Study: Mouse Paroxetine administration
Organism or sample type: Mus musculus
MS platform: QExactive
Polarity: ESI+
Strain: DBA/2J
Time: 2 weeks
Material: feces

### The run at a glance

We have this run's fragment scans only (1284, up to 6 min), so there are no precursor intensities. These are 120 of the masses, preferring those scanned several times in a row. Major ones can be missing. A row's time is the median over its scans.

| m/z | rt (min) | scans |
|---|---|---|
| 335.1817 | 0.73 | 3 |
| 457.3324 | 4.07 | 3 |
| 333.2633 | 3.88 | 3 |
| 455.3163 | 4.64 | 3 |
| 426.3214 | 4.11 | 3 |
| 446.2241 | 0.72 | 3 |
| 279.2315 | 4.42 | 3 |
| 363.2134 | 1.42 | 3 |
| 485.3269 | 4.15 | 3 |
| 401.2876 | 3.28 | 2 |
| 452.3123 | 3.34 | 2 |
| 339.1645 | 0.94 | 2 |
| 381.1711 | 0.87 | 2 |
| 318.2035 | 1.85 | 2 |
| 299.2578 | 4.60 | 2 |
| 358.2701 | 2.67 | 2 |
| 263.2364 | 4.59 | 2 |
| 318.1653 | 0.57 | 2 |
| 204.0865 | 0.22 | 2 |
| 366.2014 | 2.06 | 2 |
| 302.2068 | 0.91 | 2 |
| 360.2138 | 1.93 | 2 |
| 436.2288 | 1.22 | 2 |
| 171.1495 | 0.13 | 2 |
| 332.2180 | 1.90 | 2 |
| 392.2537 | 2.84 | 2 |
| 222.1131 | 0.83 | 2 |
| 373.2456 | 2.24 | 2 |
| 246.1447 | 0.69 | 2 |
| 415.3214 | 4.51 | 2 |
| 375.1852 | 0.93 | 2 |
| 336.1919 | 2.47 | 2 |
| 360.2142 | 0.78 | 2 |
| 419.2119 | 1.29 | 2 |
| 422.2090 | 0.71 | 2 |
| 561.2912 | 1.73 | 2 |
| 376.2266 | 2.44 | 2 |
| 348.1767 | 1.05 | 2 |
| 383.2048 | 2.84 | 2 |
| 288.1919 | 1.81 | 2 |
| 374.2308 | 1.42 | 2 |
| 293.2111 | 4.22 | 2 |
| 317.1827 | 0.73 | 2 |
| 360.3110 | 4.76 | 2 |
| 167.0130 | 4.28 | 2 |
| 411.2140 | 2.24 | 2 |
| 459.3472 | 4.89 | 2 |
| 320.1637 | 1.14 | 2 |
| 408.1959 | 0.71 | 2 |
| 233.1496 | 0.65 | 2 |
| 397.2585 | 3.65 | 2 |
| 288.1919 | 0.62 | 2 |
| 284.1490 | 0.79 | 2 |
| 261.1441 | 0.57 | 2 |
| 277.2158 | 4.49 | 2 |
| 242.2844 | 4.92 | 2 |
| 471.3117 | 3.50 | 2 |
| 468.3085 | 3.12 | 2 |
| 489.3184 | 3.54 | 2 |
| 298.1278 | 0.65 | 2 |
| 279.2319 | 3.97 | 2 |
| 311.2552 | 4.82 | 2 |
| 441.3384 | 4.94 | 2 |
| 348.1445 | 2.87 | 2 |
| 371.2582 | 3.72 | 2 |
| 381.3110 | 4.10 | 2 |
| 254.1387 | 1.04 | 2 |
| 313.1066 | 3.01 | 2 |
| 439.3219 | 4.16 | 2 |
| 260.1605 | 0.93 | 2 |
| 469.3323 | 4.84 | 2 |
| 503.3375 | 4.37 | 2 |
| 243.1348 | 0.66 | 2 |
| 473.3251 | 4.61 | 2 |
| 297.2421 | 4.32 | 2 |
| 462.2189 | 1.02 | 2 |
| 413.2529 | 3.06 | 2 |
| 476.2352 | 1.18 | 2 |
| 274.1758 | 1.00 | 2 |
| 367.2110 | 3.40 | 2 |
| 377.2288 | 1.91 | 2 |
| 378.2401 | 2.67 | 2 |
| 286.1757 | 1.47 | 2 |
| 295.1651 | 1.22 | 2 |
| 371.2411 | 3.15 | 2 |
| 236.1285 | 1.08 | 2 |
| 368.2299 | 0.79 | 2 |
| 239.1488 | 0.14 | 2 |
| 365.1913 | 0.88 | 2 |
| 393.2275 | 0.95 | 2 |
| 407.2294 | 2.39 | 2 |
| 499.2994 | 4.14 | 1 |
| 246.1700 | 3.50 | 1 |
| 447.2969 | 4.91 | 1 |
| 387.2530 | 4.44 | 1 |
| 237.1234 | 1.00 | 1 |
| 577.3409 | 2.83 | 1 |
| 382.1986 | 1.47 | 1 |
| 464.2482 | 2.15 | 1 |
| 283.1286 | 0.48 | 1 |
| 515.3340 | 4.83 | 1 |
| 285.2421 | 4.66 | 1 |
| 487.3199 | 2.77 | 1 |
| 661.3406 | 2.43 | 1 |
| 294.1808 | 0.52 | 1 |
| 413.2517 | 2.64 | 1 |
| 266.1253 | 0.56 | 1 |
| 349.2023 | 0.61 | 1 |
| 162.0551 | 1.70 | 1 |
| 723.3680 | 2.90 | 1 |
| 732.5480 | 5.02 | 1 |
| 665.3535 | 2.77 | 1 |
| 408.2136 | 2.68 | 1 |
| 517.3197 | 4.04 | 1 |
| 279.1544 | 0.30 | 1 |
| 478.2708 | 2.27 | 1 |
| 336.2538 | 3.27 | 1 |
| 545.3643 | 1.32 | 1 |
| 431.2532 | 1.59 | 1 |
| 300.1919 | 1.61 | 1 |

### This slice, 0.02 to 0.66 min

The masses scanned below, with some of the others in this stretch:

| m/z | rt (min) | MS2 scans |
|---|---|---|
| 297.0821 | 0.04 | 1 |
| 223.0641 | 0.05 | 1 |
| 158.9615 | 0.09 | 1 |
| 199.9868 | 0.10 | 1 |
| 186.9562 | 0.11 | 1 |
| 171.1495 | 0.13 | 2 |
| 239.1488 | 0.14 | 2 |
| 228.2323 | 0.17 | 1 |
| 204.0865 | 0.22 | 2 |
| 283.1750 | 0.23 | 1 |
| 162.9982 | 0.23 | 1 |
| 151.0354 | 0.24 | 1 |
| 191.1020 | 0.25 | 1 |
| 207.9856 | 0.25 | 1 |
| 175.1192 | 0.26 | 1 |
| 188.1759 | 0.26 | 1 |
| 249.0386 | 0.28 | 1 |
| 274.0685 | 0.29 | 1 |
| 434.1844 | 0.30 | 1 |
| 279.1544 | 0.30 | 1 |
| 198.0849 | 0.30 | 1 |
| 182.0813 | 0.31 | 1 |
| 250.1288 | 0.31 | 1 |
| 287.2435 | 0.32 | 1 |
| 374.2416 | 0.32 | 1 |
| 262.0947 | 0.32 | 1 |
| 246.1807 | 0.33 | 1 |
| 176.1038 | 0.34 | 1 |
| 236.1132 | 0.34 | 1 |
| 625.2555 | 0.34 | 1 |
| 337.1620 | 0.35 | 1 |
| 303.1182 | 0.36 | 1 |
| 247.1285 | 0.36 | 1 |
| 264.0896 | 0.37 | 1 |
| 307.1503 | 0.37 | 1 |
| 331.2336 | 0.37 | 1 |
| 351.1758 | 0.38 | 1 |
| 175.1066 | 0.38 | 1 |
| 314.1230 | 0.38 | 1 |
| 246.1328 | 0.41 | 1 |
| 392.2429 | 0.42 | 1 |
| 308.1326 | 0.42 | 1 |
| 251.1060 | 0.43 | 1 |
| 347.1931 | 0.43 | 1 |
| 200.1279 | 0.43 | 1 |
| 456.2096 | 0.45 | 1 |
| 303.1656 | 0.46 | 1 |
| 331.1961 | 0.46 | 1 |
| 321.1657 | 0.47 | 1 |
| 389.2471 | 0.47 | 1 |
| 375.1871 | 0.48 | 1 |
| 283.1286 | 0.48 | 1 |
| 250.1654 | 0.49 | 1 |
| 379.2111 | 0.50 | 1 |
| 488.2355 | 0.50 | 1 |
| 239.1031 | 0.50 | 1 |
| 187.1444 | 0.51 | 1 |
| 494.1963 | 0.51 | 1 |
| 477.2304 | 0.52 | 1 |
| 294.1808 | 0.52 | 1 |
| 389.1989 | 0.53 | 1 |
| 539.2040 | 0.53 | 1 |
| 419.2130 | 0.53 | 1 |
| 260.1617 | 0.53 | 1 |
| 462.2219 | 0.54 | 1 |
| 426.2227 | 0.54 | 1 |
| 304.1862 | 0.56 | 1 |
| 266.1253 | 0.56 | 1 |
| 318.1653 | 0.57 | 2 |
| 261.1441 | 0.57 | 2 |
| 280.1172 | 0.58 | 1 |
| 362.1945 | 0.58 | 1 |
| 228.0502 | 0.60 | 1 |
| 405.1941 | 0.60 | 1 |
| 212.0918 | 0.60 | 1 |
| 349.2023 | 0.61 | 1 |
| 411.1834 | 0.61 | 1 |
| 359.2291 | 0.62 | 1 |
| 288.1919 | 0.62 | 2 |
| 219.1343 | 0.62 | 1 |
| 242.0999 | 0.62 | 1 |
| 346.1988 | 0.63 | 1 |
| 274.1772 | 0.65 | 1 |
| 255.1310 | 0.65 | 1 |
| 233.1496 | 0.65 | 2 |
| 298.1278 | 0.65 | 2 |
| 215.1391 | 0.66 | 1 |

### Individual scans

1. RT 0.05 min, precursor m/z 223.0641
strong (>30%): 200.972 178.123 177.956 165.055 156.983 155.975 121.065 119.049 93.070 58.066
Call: Fragments with one fitting formula: 93.070 C7H9+, 58.066 C3H8N+. Formula: undetermined. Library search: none.

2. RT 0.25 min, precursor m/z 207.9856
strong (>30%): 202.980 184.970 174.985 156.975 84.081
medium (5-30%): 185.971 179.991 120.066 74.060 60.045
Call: Reads as inorganic or metal-containing ion.

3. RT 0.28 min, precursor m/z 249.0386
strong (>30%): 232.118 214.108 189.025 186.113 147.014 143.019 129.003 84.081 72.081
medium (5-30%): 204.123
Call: Fragments with one fitting formula: 72.081 C4H10N+. Formula: undetermined. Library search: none.

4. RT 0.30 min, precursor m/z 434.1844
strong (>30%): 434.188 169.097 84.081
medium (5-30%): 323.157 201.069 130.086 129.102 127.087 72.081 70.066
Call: Fragments with one fitting formula: 84.081 C5H10N+, 72.081 C4H10N+, 70.066 C4H8N+. Possible markers: 84.081 (lysine or pipecolate immonium), 70.066 (proline immonium). Formula: undetermined. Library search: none.

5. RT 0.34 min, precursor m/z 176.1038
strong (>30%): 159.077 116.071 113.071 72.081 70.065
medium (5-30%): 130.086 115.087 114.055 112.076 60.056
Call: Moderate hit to Citrulline, NC(=O)NCCCC(N)C(=O)O; C6H13N3O3 as [M+H]+. The formula is firmer than the structure. (Carboxylic acids and derivatives).
Fragment ions: 70.065 C4H8N+ (C2H6N2O3 lost); 113.071 C5H9N2O+ (CH5NO2 lost); 114.055 C5H8NO2+ (CH6N2O lost); 115.087 C5H11N2O+ (CH3NO2 lost); 116.071 C5H10NO2+ (CH4N2O lost); 159.077 C6H11N2O3+ (NH3 lost)

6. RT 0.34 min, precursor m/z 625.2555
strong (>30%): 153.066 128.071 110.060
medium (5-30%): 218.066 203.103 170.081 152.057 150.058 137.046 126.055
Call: Formula: undetermined. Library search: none.

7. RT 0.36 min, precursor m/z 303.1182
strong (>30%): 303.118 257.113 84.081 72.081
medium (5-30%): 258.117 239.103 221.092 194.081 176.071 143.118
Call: C12H19N2O7+; most likely C12H18N2O7 as [M+H]+. No structure assigned. Class: Carboxylic acids and derivatives.
Fragment ions: 72.081 C4H10N+; 84.081 C5H10N+; 143.118 C7H15N2O+ (C5H4O6 lost); 176.071 C10H10NO2+; 194.081 C10H12NO3+ (C2H7NO4 lost); 221.092 C11H13N2O3+; 239.103 C11H15N2O4+ (CH2O2 + H2O lost); 257.113 C11H17N2O5+ (CH2O2 lost); 303.118 precursor

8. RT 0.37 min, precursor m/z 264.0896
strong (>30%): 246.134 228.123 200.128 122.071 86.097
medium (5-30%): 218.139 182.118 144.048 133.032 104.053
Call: Fragments with one fitting formula: 86.097 C5H12N+. Possible markers: 86.097 (leucine or isoleucine immonium). Formula: undetermined. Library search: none.

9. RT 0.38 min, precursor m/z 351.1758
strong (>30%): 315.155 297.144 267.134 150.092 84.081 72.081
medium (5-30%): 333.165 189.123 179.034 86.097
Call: C14H27N2O8+; most likely C14H26N2O8 as [M+H]+. No structure assigned.
Fragment ions: 72.081 C4H10N+; 84.081 C5H10N+; 86.097 C5H12N+; 150.092 C9H12NO+; 179.034 C9H7O4+; 189.123 C8H17N2O3+ (C6H10O5 lost); 267.134 C13H19N2O4+; 297.144 C14H21N2O5+ (3 H2O lost); 315.155 C14H23N2O6+ (2 H2O lost); 333.165 C14H25N2O7+ (H2O lost)

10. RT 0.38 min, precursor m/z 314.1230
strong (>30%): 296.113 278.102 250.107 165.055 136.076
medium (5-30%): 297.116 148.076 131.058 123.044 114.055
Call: C14H20NO7+; most likely C14H19NO7 as [M+H]+. No structure assigned. Class: Carboxylic acids and derivatives.
Possible structures for C14H19NO7 [M+H]+ (probability): 13% O=C(O)C(Cc1ccc(O)cc1)NCC1(O)OCC(O)C1O (in silico); 6% O=C(O)C(Cc1ccc(O)cc1)NCC(=O)C(O)C(O)CO (in silico); 81% something else
Fragment ions: 114.055 C5H8NO2+; 123.044 C7H7O2+ (C7H13NO5 lost); 136.076 C8H10NO+ (C6H10O6 lost); 148.076 C9H10NO+ (C5H10O6 lost); 165.055 C9H9O3+ (C5H11NO4 lost); 250.107 C13H16NO4+ (CH2O2 + H2O lost); 278.102 C14H16NO5+ (2 H2O lost); 296.113 C14H18NO6+ (H2O lost)

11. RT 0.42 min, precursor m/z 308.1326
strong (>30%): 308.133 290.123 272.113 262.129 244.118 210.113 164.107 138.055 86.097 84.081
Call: C12H22NO8+; most likely C12H21NO8 as [M+H]+. No structure assigned. Class: Carboxylic acids and derivatives.
Possible structures for C12H21NO8 [M+H]+ (probability): 14% CC(C)CC(NC(=O)C1OC(O)C(O)C(O)C1O)C(=O)O (in silico); 3% CCC(C)C(NC(=O)C1OC(O)C(O)C(O)C1O)C(=O)O (in silico); 83% something else
Fragment ions: 84.081 C5H10N+; 86.097 C5H12N+; 138.055 C7H8NO2+; 164.107 C10H14NO+; 210.113 C11H16NO3+; 244.118 C11H18NO5+ (CH2O2 + H2O lost); 262.129 C11H20NO6+ (CH2O2 lost); 272.113 C12H18NO6+ (2 H2O lost); 290.123 C12H20NO7+ (H2O lost); 308.133 precursor

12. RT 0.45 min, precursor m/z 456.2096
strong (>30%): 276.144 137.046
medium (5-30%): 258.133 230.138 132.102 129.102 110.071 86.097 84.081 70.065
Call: C18H34NO12+; most likely C18H33NO12 as [M+H]+. No structure assigned.
Possible structures for C18H33NO12 [M+H]+ (probability): 10% CC(C)CC(NCC1(O)OC(CO)C(OC2OC(CO)C(O)C(O)C2O)C1O)C(=O)O; 8% CC(C)CC(NCC1(O)OCC(O)C(OC2OC(CO)C(O)C(O)C2O)C1O)C(=O)O; 82% something else
Fragment ions: 70.065 C4H8N+; 84.081 C5H10N+; 86.097 C5H12N+; 132.102 C6H14NO2+; 230.138 C11H20NO4+; 258.133 C12H20NO5+ (C6H14O7 lost); 276.144 C12H22NO6+ (C6H12O6 lost)

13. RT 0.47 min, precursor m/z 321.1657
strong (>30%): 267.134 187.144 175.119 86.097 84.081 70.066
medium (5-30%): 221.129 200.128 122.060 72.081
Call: C13H25N2O7+; most likely C13H24N2O7 as [M+H]+. No structure assigned. This scan alone may not settle the call.
Fragment ions: 70.066 C4H8N+; 72.081 C4H10N+; 84.081 C5H10N+; 86.097 C5H12N+; 122.060 C7H8NO+; 187.144 C9H19N2O2+ (C4H6O5 lost); 200.128 C10H18NO3+ (C3H7NO4 lost); 221.129 C12H17N2O2+; 267.134 C13H19N2O4+ (3 H2O lost)

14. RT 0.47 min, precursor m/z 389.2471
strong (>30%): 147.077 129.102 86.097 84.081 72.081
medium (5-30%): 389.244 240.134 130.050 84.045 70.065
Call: Fragments with one fitting formula: 147.077 C5H11N2O3+, 130.050 C5H8NO3+, 86.097 C5H12N+, 84.081 C5H10N+, 84.045 C4H6NO+, 72.081 C4H10N+, 70.065 C4H8N+. Possible markers: 86.097 (leucine or isoleucine immonium), 84.081 (lysine or pipecolate immonium), 84.045 (glutamate or glutamine fragment). Ranked ion formulas (unconfirmed): C19H37N2O4S+, score 0.21. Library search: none.

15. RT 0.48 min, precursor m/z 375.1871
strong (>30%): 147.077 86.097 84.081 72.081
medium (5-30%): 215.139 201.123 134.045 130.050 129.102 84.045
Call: [M+H]+ of C15H26N4O7; a weak lead is Leu-Asp-Gln, CC(C)CC(N)C(=O)NC(CC(=O)O)C(=O)NC(CCC(N)=O)C(=O)O or something close to it. Class: Polypeptides.
Possible structures for C15H26N4O7 [M+H]+ (probability): 16% Leu-Asp-Gln, CC(C)CC(N)C(=O)NC(CC(=O)O)C(=O)NC(CCC(N)=O)C(=O)O; 84% something else
Fragment ions: 72.081 C4H10N+; 84.045 C4H6NO+; 84.081 C5H10N+; 86.097 C5H12N+; 130.050 C5H8NO3+; 134.045 C4H8NO4+; 147.077 C5H11N2O3+; 201.123 C9H17N2O3+ (C6H10N2O4 lost); 215.139 C10H19N2O3+ (C5H8N2O4 lost)

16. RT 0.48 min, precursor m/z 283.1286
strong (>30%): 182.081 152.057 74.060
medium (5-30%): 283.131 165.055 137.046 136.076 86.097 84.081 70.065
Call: [M+H]+ of C13H18N2O5; probably Thr-Tyr, CC(O)C(N)C(=O)NC(Cc1ccc(O)cc1)C(=O)O or a near isomer. Class: Carboxylic acids and derivatives.
Fragment ions: 70.065 C4H8N+; 74.060 C3H8NO+; 84.081 C5H10N+ (C8H9NO5 lost); 86.097 C5H12N+ (C8H7NO5 lost); 136.076 C8H10NO+ (C5H9NO4 lost); 165.055 C9H9O3+ (C4H10N2O2 lost); 182.081 C9H12NO3+ (C4H7NO2 lost); 283.131 precursor

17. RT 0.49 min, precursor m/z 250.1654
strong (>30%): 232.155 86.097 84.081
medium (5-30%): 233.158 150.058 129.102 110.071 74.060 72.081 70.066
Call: C11H24NO5+; most likely C11H23NO5 as [M+H]+. No structure assigned.
Fragment ions: 70.066 C4H8N+ (C7H16O5 lost); 72.081 C4H10N+ (C7H14O5 lost); 74.060 C3H8NO+ (C8H16O4 lost); 84.081 C5H10N+ (C6H14O5 lost); 86.097 C5H12N+ (C6H12O5 lost); 232.155 C11H22NO4+ (H2O lost)

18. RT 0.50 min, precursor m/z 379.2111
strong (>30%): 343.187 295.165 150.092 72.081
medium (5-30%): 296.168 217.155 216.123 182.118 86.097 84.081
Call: C16H31N2O8+; most likely C16H30N2O8 as [M+H]+. No structure assigned. Class: Carboxylic acids and derivatives.
Possible structures for C16H30N2O8 [M+H]+ (probability): 12% CC(C)C(NC(=O)C(NCC(=O)C(O)C(O)C(O)CO)C(C)C)C(=O)O (in silico); 4% CC(C)C(NC(=O)C(NCC1(O)OC(CO)C(O)C1O)C(C)C)C(=O)O (in silico); 84% something else
Fragment ions: 72.081 C4H10N+; 84.081 C5H10N+; 86.097 C5H12N+; 150.092 C9H12NO+; 182.118 C10H16NO2+ (C6H15NO6 lost); 216.123 C10H18NO4+ (C6H13NO4 lost); 217.155 C10H21N2O3+ (C6H10O5 lost); 295.165 C15H23N2O4+; 343.187 C16H27N2O6+ (2 H2O lost)

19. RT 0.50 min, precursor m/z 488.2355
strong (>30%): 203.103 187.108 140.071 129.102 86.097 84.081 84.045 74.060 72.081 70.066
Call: Tentative composition C20H34N5O9+.
Fragment ions: 70.066 C4H8N+; 72.081 C4H10N+; 74.060 C3H8NO+; 84.045 C4H6NO+; 84.081 C5H10N+; 86.097 C5H12N+; 140.071 C7H10NO2+; 187.108 C8H15N2O3+; 203.103 C8H15N2O4+

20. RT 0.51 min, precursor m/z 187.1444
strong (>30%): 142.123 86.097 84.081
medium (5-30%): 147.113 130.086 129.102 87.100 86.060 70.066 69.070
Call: Tentative composition C9H19N2O2+. May be an in-source fragment.
Fragment ions: 69.070 C5H9+ (C4H10N2O2 lost); 70.066 C4H8N+ (C5H11NO2 lost); 84.081 C5H10N+ (C4H9NO2 lost); 86.060 C4H8NO+ (C5H11NO lost); 86.097 C5H12N+ (C4H7NO2 lost); 130.086 C6H12NO2+ (C3H7N lost); 142.123 C8H16NO+ (CH3NO lost); 147.113 C6H15N2O2+ (C3H4 lost)

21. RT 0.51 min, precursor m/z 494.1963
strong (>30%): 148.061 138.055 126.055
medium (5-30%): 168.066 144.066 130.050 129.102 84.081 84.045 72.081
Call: [M+H]+ of C19H31N3O12; a weak lead is CC(=O)NC1C(O)OC(CO)C(O)C1OC(C)C(=O)NC(C)C(=O)NC(CCC(=O)O)C(=O)O or something close to it.
Fragment ions: 72.081 C4H10N+; 84.045 C4H6NO+; 84.081 C5H10N+; 126.055 C6H8NO2+; 130.050 C5H8NO3+; 138.055 C7H8NO2+; 144.066 C6H10NO3+; 148.061 C5H10NO4+; 168.066 C8H10NO3+

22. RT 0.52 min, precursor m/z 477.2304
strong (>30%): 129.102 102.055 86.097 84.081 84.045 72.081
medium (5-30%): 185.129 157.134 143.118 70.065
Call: Fragments with one fitting formula: 102.055 C4H8NO2+, 86.097 C5H12N+, 84.081 C5H10N+, 84.045 C4H6NO+, 72.081 C4H10N+, 70.065 C4H8N+. Possible markers: 86.097 (leucine or isoleucine immonium), 84.081 (lysine or pipecolate immonium), 84.045 (glutamate or glutamine fragment). Formula: undetermined. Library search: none.

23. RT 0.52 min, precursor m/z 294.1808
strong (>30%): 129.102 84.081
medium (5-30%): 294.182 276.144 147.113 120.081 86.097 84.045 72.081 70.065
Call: C15H24N3O3+; most likely C15H23N3O3 as [M+H]+. No structure assigned. Class: Carboxylic acids and derivatives.
Possible structures for C15H23N3O3 [M+H]+ (probability): 47% Lysylphenylalanine, NCCCCC(N)C(=O)NC(Cc1ccccc1)C(=O)O; 11% phenylalanyllysine, NCCCCC(NC(=O)C(N)Cc1ccccc1)C(=O)O; 42% something else
Fragment ions: 70.065 C4H8N+; 72.081 C4H10N+; 84.045 C4H6NO+; 84.081 C5H10N+; 86.097 C5H12N+; 147.113 C6H15N2O2+ (C9H9NO lost); 294.182 precursor

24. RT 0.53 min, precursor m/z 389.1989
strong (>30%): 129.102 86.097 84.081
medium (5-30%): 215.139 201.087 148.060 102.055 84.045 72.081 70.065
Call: Fragments with one fitting formula: 102.055 C4H8NO2+, 86.097 C5H12N+, 84.081 C5H10N+, 84.045 C4H6NO+, 72.081 C4H10N+, 70.065 C4H8N+. Possible markers: 86.097 (leucine or isoleucine immonium), 84.081 (lysine or pipecolate immonium), 84.045 (glutamate or glutamine fragment). Formula: undetermined. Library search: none.

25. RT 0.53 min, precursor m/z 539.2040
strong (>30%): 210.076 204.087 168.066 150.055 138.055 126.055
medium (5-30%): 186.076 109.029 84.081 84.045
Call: Fragments with one fitting formula: 84.081 C5H10N+, 84.045 C4H6NO+. Possible markers: 84.081 (lysine or pipecolate immonium), 84.045 (glutamate or glutamine fragment). Formula: undetermined. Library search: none.

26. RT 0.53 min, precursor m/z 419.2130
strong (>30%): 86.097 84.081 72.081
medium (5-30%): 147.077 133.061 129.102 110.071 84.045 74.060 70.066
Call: C17H31N4O8+; most likely C17H30N4O8 as [M+H]+. No structure assigned. This scan alone may not settle the call.
Fragment ions: 70.066 C4H8N+; 72.081 C4H10N+; 74.060 C3H8NO+; 84.045 C4H6NO+; 84.081 C5H10N+; 86.097 C5H12N+; 110.071 C5H8N3+; 133.061 C4H9N2O3+; 147.077 C5H11N2O3+

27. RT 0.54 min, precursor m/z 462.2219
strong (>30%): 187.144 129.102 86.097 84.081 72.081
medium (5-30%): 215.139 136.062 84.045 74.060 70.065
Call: C18H32N5O9+; most likely C18H31N5O9 as [M+H]+. No structure assigned.
Fragment ions: 70.065 C4H8N+; 72.081 C4H10N+; 74.060 C3H8NO+; 84.045 C4H6NO+; 84.081 C5H10N+; 86.097 C5H12N+; 136.062 C5H6N5+; 187.144 C9H19N2O2+; 215.139 C10H19N2O3+

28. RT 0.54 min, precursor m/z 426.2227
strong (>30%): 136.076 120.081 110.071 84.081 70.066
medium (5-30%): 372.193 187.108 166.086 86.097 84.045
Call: Losses from the precursor: 3 H2O to 372.193. Fragments with one fitting formula: 86.097 C5H12N+, 84.081 C5H10N+, 84.045 C4H6NO+, 70.066 C4H8N+. Possible markers: 86.097 (leucine or isoleucine immonium), 84.081 (lysine or pipecolate immonium), 84.045 (glutamate or glutamine fragment). Ranked ion formulas (unconfirmed): C20H32N3O7+, score 0.14. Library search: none.

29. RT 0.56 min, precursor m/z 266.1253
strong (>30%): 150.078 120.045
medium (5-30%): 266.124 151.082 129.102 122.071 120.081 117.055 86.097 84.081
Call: C11H16N5O3+; most likely C11H15N5O3 as [M+H]+. No structure assigned. Class: Purine nucleosides.
Fragment ions: 84.081 C5H10N+ (C6H6N4O3 lost); 86.097 C5H12N+ (C6H4N4O3 lost); 117.055 C5H9O3+ (C6H7N5 lost); 120.045 C7H6NO+ (C4H10N4O2 lost); 122.071 C6H8N3+ (C5H8N2O3 lost); 150.078 C6H8N5+ (C5H8O3 lost); 266.124 precursor

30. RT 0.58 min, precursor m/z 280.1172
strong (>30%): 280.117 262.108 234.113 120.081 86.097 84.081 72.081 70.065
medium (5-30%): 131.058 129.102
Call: The ion is C14H18NO5+. Class: Carboxylic acids and derivatives.
Fragment ions: 70.065 C4H8N+; 72.081 C4H10N+; 84.081 C5H10N+ (C9H8O5 lost); 86.097 C5H12N+ (C9H6O5 lost); 234.113 C13H16NO3+ (CH2O2 lost); 262.108 C14H16NO4+ (H2O lost); 280.117 precursor

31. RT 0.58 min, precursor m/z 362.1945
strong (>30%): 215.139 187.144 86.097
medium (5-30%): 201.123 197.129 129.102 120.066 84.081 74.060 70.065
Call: C15H28N3O7+; most likely C15H27N3O7 as [M+H]+. No structure assigned. Class: Polypeptides.
Possible structures for C15H27N3O7 [M+H]+ (probability): 9% Leu-Glu-Thr, CC(C)CC(N)C(=O)NC(CCC(=O)O)C(=O)NC(C(=O)O)C(C)O; 5% Ile-Glu-Thr, CCC(C)C(N)C(=O)NC(CCC(=O)O)C(=O)NC(C(=O)O)C(C)O; 4% Leu-Thr-Glu, CC(C)CC(N)C(=O)NC(C(=O)NC(CCC(=O)O)C(=O)O)C(C)O; 82% something else
Fragment ions: 70.065 C4H8N+; 74.060 C3H8NO+; 84.081 C5H10N+; 86.097 C5H12N+; 187.144 C9H19N2O2+ (C6H9NO5 lost); 197.129 C10H17N2O2+ (C5H11NO5 lost); 201.123 C9H17N2O3+ (C6H11NO4 lost); 215.139 C10H19N2O3+ (C5H9NO4 lost)

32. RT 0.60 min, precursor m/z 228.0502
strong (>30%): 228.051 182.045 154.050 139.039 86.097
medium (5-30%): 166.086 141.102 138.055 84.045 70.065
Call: C9H10NO6+; most likely C9H9NO6 as [M+H]+. No structure assigned.
Fragment ions: 84.045 C4H6NO+ (C5H4O5 lost); 138.055 C7H8NO2+ (C2H2O4 lost); 139.039 C7H7O3+ (C2H3NO3 lost); 154.050 C7H8NO3+ (C2H2O3 lost); 182.045 C8H8NO4+ (CH2O2 lost); 228.051 precursor

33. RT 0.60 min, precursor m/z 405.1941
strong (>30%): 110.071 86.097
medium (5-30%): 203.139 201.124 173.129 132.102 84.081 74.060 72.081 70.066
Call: Ranked ion formulas (unconfirmed): C20H26FN4O4+, score 0.59. Top candidate: [M+H]+ of C20H25FN4O4. Assuming C20H26FN4O4+: assigned product ions: 203.139 C9H19N2O3+, 201.124 C9H17N2O3+, 173.129 C8H17N2O2+, 132.102 C6H14NO2+, 110.071 C5H8N3+, 86.097 C5H12N+, 84.081 C5H10N+, 74.060 C3H8NO+, 72.081 C4H10N+, 70.066 C4H8N+. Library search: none.

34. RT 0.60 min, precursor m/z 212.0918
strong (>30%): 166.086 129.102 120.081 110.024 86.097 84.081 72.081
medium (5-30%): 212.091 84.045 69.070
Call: The ion is C10H14NO4+.
Fragment ions: 69.070 C5H9+ (C5H5NO4 lost); 72.081 C4H10N+ (C6H4O4 lost); 84.045 C4H6NO+ (C6H8O3 lost); 84.081 C5H10N+ (C5H4O4 lost); 110.024 C5H4NO2+ (C5H10O2 lost); 166.086 C9H12NO2+ (CH2O2 lost); 212.091 precursor

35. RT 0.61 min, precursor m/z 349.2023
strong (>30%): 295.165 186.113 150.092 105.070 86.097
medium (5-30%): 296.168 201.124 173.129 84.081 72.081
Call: Fragments with one fitting formula: 105.070 C8H9+, 86.097 C5H12N+, 84.081 C5H10N+, 72.081 C4H10N+. Possible markers: 86.097 (leucine or isoleucine immonium). Formula: undetermined. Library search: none.

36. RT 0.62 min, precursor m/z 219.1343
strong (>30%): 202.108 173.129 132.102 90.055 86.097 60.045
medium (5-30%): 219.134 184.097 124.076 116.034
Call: Level 3: C9H18N2O4 | [M+H]+ | Serylleucine or isomer | CC(C)CC(NC(=O)C(N)CO)C(=O)O. Belongs to Organic acids and derivatives / Carboxylic acids and derivatives.
Fragment ions: 60.045 C2H6NO+ (C7H13NO3 lost); 86.097 C5H12N+ (C4H7NO4 lost); 90.055 C3H8NO2+ (C6H11NO2 lost); 132.102 C6H14NO2+ (C3H5NO2 lost); 173.129 C8H17N2O2+ (CH2O2 lost); 184.097 C9H14NO3+ (H2O + NH3 lost); 202.108 C9H16NO4+ (NH3 lost); 219.134 precursor

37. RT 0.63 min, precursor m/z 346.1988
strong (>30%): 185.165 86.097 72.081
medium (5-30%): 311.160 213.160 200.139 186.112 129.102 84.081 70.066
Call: C15H28N3O6+; most likely C15H27N3O6 as [M+H]+. No structure assigned. Class: Polypeptides.
Possible structures for C15H27N3O6 [M+H]+ (probability): 11% Val-Leu-Asp, CC(C)CC(NC(=O)C(N)C(C)C)C(=O)NC(CC(=O)O)C(=O)O; 5% Val-Ile-Asp, CCC(C)C(NC(=O)C(N)C(C)C)C(=O)NC(CC(=O)O)C(=O)O; 3% Leu-Val-Asp, CC(C)CC(N)C(=O)NC(C(=O)NC(CC(=O)O)C(=O)O)C(C)C; 81% something else
Fragment ions: 70.066 C4H8N+; 72.081 C4H10N+; 84.081 C5H10N+; 86.097 C5H12N+; 185.165 C10H21N2O+ (C5H7NO5 lost); 186.112 C9H16NO3+ (C6H12N2O3 lost); 200.139 C9H18N3O2+ (C6H10O4 lost); 213.160 C11H21N2O2+ (C4H7NO4 lost); 311.160 C15H23N2O5+ (H2O + NH3 lost)

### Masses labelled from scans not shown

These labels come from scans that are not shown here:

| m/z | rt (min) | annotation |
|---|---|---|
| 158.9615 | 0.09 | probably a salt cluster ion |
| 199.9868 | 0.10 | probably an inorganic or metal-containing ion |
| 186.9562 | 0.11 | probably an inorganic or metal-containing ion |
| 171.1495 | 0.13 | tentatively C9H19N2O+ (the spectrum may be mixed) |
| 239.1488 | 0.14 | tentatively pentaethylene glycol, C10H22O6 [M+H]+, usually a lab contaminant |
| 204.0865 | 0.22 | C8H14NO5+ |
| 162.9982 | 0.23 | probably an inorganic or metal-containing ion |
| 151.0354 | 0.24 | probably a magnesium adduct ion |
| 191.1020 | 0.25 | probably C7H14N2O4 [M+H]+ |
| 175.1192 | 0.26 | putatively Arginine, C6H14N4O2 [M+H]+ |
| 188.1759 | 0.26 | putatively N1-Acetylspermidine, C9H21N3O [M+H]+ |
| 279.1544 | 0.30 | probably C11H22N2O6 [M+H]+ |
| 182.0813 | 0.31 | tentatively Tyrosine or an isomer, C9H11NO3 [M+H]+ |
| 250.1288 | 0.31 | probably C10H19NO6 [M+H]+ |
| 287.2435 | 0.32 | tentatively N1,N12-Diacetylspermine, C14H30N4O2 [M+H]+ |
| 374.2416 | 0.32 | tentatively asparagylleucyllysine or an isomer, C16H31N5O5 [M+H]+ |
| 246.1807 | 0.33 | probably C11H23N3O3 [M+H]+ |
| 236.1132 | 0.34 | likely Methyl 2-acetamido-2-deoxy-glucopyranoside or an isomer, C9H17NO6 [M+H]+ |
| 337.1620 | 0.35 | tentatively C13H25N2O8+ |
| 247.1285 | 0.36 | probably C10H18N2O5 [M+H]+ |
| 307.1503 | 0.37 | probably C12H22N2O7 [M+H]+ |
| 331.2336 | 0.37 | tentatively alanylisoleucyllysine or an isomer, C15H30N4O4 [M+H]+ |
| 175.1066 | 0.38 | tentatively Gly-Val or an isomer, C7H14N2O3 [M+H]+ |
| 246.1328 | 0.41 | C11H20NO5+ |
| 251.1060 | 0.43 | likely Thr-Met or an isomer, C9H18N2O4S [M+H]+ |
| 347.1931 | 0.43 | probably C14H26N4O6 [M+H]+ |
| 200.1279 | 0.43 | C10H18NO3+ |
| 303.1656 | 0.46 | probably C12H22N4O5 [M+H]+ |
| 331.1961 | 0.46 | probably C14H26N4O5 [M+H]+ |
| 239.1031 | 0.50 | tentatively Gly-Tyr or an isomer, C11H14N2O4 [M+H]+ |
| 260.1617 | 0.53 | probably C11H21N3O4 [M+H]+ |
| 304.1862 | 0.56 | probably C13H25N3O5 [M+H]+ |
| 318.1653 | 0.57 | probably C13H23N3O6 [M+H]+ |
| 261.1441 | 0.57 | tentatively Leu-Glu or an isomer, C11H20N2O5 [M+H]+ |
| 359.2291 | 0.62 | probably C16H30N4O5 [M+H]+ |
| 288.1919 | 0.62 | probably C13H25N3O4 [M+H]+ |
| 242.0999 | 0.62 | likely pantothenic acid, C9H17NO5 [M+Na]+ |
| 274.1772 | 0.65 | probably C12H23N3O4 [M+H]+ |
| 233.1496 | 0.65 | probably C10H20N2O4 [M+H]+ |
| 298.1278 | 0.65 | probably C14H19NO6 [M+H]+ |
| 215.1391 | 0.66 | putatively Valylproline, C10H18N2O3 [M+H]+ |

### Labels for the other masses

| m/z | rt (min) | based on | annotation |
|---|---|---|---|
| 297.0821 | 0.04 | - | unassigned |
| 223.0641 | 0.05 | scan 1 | unassigned |
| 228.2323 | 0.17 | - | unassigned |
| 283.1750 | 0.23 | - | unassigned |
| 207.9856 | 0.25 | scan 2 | probably an inorganic or metal-containing ion |
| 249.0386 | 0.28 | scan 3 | unassigned |
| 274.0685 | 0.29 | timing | probably [M+K]+ of the molecule that gives 236.1132 (likely Methyl 2-acetamido-2-deoxy-glucopyranoside or an isomer) |
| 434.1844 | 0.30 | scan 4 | unassigned |
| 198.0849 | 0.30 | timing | probably [M+Na]+ of the molecule that gives 176.1038 (tentatively Citrulline or an isomer) |
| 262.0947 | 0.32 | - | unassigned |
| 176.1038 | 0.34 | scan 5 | tentatively Citrulline or an isomer, C6H13N3O3 [M+H]+ |
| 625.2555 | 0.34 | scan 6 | unassigned |
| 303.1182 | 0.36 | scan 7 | probably C12H18N2O7 [M+H]+ |
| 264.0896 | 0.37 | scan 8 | unassigned |
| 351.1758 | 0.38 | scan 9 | probably C14H26N2O8 [M+H]+ |
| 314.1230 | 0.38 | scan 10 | probably C14H19NO7 [M+H]+ |
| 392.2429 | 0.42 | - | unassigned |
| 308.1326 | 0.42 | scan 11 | probably C12H21NO8 [M+H]+ |
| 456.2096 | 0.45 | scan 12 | probably C18H33NO12 [M+H]+ |
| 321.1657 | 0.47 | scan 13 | probably C13H24N2O7 [M+H]+ |
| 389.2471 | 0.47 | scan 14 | unassigned |
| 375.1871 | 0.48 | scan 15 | tentatively Leu-Asp-Gln or an isomer, C15H26N4O7 [M+H]+ |
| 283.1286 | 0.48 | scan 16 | likely Thr-Tyr or an isomer, C13H18N2O5 [M+H]+ |
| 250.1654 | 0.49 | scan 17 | probably C11H23NO5 [M+H]+ |
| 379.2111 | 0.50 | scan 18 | probably C16H30N2O8 [M+H]+ |
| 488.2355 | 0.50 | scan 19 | tentatively C20H34N5O9+ |
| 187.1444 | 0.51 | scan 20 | tentatively C9H19N2O2+ |
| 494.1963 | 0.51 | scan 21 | tentatively CC(=O)NC1C(O)OC(CO)C(O)C1OC(C)C(=O)NC(C)C(=O)NC(CCC(=O)O)C(=O)O or an isomer, C19H31N3O12 [M+H]+ |
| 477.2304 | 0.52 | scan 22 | unassigned |
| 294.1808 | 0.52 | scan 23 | probably C15H23N3O3 [M+H]+ |
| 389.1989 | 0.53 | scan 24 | unassigned |
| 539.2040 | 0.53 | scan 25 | unassigned |
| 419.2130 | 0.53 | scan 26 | probably C17H30N4O8 [M+H]+ |
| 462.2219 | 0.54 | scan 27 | probably C18H31N5O9 [M+H]+ |
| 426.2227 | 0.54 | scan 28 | unassigned |
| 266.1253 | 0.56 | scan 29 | probably C11H15N5O3 [M+H]+ |
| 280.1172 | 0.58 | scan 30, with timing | probably [M+H-H2O]+ of the molecule that gives 298.1278 (C14H19NO6) |
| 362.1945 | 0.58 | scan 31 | probably C15H27N3O7 [M+H]+ |
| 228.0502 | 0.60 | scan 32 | probably C9H9NO6 [M+H]+ |
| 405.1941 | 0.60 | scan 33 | unassigned |
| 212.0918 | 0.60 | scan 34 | C10H14NO4+ |
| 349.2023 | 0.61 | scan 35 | unassigned |
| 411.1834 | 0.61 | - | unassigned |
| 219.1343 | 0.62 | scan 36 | tentatively Serylleucine or an isomer, C9H18N2O4 [M+H]+ |
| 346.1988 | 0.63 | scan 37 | probably C15H27N3O6 [M+H]+ |
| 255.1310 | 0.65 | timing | probably [M+Na]+ of the molecule that gives 233.1496 (C10H20N2O4) |

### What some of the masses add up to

- At 0.34 min, 2 masses probably come from one molecule, tentatively Citrulline or an isomer (C6H13N3O3): 176.1038 [M+H]+ and 198.0849 [M+Na]+.
- At 0.34 min, 2 masses probably come from one molecule, likely Methyl 2-acetamido-2-deoxy-glucopyranoside or an isomer (C9H17NO6): 236.1132 [M+H]+ and 274.0685 [M+K]+.
- At 0.65 min, 2 masses probably come from one molecule, C10H20N2O4: 233.1496 [M+H]+ and 255.1310 [M+Na]+.
- At 0.65 min, 2 masses probably come from one molecule, C14H19NO6: 298.1278 [M+H]+ and 280.1172 [M+H-H2O]+.